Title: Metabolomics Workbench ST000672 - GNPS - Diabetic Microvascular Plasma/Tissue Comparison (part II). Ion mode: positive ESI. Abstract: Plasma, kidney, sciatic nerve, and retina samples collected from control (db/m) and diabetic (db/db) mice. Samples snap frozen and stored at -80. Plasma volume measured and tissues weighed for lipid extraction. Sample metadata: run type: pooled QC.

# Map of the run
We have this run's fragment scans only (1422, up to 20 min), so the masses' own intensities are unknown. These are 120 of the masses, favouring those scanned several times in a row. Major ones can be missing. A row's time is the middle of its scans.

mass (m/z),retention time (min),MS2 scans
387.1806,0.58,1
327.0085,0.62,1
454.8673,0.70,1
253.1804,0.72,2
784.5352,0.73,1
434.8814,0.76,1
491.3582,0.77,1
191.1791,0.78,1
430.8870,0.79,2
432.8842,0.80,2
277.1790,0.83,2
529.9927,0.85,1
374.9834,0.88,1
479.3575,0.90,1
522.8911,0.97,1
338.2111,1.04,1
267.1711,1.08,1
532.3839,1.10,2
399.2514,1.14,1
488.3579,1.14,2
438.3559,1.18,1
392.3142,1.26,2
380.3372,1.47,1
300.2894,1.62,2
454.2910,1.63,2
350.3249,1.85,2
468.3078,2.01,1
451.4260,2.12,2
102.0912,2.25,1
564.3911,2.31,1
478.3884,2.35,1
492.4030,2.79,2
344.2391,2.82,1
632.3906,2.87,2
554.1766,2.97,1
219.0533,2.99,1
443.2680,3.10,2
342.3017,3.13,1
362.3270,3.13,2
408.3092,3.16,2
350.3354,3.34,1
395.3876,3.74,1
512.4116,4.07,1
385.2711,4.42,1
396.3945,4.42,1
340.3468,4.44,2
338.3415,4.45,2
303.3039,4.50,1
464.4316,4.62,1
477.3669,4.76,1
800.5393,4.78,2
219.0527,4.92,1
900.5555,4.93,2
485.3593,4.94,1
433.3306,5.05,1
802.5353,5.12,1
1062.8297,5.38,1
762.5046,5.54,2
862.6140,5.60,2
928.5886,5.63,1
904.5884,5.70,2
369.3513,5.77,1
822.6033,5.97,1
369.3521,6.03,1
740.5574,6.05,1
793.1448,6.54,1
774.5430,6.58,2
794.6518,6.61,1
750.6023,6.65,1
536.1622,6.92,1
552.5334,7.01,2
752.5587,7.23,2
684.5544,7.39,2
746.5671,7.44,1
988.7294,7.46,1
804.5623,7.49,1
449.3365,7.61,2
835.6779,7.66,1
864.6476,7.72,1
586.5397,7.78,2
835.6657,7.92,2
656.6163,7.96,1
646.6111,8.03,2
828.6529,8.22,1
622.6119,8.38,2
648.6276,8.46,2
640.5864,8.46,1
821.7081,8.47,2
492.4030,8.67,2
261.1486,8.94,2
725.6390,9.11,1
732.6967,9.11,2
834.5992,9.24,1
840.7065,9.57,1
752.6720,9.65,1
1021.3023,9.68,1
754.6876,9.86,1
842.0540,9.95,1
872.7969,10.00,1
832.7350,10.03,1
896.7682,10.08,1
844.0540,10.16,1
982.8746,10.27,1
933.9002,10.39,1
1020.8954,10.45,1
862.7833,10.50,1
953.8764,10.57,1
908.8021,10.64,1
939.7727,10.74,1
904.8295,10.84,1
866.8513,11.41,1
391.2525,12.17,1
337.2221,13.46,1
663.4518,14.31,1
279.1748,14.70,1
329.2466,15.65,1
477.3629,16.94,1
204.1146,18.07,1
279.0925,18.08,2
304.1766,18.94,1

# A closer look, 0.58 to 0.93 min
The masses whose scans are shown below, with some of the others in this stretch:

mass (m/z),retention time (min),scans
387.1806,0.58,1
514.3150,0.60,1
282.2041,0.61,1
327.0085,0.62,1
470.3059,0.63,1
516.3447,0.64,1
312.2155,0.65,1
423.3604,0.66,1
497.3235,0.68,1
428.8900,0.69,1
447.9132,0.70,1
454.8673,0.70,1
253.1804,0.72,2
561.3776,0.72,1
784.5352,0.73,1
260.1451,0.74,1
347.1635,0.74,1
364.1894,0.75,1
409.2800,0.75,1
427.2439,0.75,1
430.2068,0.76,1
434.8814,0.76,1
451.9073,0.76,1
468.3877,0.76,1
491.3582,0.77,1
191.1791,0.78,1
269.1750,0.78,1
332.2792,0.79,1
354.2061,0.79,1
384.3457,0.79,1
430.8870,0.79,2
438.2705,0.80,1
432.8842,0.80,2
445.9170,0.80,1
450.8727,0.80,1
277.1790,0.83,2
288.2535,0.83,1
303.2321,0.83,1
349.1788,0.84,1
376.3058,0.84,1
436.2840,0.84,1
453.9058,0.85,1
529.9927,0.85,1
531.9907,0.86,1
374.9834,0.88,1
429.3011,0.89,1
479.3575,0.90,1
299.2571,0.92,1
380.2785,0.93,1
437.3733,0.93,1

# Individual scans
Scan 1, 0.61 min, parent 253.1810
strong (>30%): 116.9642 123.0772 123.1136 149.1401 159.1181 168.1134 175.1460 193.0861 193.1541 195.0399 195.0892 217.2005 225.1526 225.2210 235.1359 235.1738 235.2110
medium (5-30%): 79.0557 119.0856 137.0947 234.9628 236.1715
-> Ion formula probably C15H25O3+. A better scan would help confirm this.

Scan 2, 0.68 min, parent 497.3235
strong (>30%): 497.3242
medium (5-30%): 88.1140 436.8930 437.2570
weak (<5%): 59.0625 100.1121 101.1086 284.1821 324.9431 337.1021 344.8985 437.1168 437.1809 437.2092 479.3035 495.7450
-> Small ions: 101.1086 C5H13N2+, 100.1121 C6H14N+.

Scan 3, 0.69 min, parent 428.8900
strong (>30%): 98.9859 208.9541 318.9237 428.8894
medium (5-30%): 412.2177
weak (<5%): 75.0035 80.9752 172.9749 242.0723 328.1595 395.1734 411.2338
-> Ion formula probably C9H16Cl6O4P+. Another ion of the same compound would help confirm this.

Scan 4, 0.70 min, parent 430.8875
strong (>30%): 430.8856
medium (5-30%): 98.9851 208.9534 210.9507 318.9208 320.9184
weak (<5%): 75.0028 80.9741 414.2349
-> Likely inorganic or metal-containing ion. (p = 0.80)

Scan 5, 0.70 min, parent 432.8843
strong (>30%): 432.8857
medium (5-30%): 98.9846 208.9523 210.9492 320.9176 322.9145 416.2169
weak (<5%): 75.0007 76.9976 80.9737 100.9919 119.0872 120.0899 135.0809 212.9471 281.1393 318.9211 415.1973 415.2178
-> Likely inorganic or metal-containing ion. (p = 0.80)

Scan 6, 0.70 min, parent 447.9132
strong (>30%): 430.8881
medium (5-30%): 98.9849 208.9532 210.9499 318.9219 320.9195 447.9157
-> Likely inorganic or metal-containing ion. (p = 0.80)

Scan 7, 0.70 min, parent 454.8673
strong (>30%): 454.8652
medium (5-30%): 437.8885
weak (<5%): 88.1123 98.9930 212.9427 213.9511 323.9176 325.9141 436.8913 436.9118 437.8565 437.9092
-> Likely inorganic or metal-containing ion. (p = 0.80)

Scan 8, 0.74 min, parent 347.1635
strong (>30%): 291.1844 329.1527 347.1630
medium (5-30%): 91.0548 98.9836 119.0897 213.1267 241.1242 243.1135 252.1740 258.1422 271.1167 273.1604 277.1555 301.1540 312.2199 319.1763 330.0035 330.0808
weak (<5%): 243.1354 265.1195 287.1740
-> Precursor loses H2O to 329.1527. Ion formula probably C23H23O3+.

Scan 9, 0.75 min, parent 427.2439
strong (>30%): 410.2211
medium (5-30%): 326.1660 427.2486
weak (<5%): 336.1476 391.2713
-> Ranked ion formulas (unconfirmed): C25H32N4NaO+, score 0.12.

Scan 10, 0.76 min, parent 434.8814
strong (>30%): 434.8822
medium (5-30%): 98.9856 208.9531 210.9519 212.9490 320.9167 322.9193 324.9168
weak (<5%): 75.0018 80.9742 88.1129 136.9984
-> Likely inorganic or metal-containing ion. (p = 0.80)

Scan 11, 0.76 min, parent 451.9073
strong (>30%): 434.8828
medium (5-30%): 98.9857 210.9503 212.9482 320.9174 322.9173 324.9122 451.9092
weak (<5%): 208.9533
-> Likely inorganic or metal-containing ion. (p = 0.80)

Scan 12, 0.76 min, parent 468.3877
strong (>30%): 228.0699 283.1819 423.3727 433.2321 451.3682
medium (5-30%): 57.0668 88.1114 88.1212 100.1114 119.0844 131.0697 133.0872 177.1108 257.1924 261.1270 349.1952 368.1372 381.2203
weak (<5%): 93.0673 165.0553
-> Ion formula probably C24H54NO7+.

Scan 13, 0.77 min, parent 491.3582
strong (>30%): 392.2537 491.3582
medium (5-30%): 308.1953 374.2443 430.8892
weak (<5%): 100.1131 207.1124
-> Small ions: 100.1131 C6H14N+. Ranked ion formulas (unconfirmed): C27H47N4O4+, score 0.11.

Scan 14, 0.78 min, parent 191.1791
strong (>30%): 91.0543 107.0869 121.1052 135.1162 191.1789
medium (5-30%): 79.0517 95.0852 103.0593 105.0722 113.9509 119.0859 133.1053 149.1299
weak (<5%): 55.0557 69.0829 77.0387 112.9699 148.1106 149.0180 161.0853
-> Precursor loses C4H8 to 135.1162. Composition C14H23+; not identified further. A better scan would help confirm this.

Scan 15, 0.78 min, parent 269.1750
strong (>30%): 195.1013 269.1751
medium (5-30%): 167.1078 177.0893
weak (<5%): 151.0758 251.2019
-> Fragment formulas: 195.1013 C11H15O3+, 167.1078 C10H15O2+. Ion formula probably C15H25O4+. (p = 0.53)

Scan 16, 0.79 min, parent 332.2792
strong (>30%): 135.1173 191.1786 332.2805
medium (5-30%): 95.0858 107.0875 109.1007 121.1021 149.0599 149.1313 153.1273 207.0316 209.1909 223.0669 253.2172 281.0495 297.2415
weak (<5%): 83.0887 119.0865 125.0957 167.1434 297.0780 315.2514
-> Precursor loses H2O + NH3 to 297.2415. Assigned ions: 297.2415 C18H33O3+, 153.1273 C10H17O+, 135.1173 C10H15+, 121.1021 C9H13+. C18H38NO4+; most likely C18H34O4 as [M+NH4]+. No structure assigned.

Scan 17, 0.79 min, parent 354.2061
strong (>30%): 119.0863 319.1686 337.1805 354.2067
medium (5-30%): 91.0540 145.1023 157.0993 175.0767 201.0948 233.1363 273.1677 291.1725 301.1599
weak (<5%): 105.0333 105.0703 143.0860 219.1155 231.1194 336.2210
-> Composition C22H28NO3+; not identified further. (p = 0.99)

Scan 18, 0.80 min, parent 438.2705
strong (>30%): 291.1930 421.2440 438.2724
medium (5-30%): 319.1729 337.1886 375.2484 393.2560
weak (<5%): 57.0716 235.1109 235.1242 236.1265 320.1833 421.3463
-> Precursor loses NH3 to 421.2440. C21H36N5O5+; most likely C21H32N4O5 as [M+NH4]+. No structure assigned. (p = 0.82).
Possible structures for C21H32N4O5 [M+NH4]+ (probability): 20% CC(C)(C)C(=O)Nc1cc(NC(=O)C(C)(C)C)c([N+](=O)[O-])cc1NC(=O)C(C)(C)C (in silico); 80% none of these

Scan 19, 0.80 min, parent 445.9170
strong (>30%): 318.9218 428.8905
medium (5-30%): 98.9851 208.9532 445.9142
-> Precursor loses NH3 to 428.8905. Assigned product ions: 428.8905 C9H16Cl6O4P+, 208.9532 C3H8Cl2O4P+. [M+NH4]+ of C9H15Cl6O4P, probably Tris(1,3-dichloro-2-propyl) phosphate, O=P(OC(CCl)CCl)(OC(CCl)CCl)OC(CCl)CCl. (p = 0.74). Likely class: Organic phosphoric acids and derivatives.
Possible structures for C9H15Cl6O4P [M+NH4]+ (probability): 74% Tris(1,3-dichloro-2-propyl) phosphate, O=P(OC(CCl)CCl)(OC(CCl)CCl)OC(CCl)CCl; 7% tris(2,3-dichloropropyl) phosphate, O=P(OCC(Cl)CCl)(OCC(Cl)CCl)OCC(Cl)CCl; 19% none of these

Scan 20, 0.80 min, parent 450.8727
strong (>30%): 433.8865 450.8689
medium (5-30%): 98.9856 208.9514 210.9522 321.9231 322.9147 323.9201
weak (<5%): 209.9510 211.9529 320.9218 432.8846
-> Elutes with scan 19, and together they fit one molecule, C9H15Cl6O4P, as [M+NH4]+ there and [M+Na]+ here. So this ion is probably C9H15Cl6NaO4P+.

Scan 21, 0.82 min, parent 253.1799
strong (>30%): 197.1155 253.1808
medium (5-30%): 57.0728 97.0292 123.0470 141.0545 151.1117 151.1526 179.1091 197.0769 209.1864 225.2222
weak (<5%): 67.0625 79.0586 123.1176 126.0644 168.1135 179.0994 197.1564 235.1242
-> Ion formula probably C15H25O3+. Another ion of the same compound would help confirm this.

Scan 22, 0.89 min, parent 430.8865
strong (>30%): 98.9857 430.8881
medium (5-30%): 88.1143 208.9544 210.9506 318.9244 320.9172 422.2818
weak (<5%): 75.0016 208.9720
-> Likely inorganic or metal-containing ion. (p = 0.80)

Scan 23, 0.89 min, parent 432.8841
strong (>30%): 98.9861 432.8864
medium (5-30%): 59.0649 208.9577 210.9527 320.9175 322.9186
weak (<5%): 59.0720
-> Likely inorganic or metal-containing ion. (p = 0.80)

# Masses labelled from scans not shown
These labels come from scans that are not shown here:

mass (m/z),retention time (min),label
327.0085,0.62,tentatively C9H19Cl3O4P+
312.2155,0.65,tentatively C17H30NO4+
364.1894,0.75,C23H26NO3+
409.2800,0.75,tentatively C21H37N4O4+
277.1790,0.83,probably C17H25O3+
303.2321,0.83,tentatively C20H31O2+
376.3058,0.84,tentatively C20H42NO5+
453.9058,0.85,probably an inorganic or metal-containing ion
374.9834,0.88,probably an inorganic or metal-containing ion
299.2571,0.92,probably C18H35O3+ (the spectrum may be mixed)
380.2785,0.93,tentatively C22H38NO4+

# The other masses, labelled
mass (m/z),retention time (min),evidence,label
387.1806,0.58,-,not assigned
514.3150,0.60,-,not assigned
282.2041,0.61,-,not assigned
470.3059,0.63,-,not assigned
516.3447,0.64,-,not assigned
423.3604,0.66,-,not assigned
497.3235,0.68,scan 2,not assigned
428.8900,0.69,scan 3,tentatively C9H16Cl6O4P+
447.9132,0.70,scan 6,probably an inorganic or metal-containing ion
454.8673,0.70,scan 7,probably an inorganic or metal-containing ion
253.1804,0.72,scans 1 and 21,tentatively C15H25O3+
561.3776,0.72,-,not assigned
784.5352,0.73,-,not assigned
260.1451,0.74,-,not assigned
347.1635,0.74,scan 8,tentatively C23H23O3+
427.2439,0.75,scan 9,not assigned
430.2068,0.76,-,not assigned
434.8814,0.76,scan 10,probably an inorganic or metal-containing ion
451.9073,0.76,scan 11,probably an inorganic or metal-containing ion
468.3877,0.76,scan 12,tentatively C24H54NO7+
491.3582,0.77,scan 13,not assigned
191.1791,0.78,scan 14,probably C14H23+
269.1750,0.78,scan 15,tentatively C15H25O4+
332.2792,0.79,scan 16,probably C18H34O4 [M+NH4]+
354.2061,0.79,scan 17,C22H28NO3+
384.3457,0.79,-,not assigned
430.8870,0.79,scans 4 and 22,probably an inorganic or metal-containing ion
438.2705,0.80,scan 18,probably C21H32N4O5 [M+NH4]+
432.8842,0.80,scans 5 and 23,probably an inorganic or metal-containing ion
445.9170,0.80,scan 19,"likely Tris(1,3-dichloro-2-propyl) phosphate, C9H15Cl6O4P [M+NH4]+, usually a lab contaminant"
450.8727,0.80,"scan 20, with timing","probably [M+Na]+ of the molecule that gives 445.9170 (likely Tris(1,3-dichloro-2-propyl) phosphate), usually a lab contaminant"
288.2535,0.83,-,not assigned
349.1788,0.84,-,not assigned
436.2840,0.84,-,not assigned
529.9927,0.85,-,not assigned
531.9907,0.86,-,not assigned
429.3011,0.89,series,"probably a PEG-type polymer or detergent, in a series with steps of C2H4O"
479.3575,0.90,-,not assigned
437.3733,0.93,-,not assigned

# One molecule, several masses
- At 0.80 min, 2 masses probably come from one molecule, likely Tris(1,3-dichloro-2-propyl) phosphate (C9H15Cl6O4P), usually a lab contaminant: 445.9170 [M+NH4]+ and 450.8727 [M+Na]+.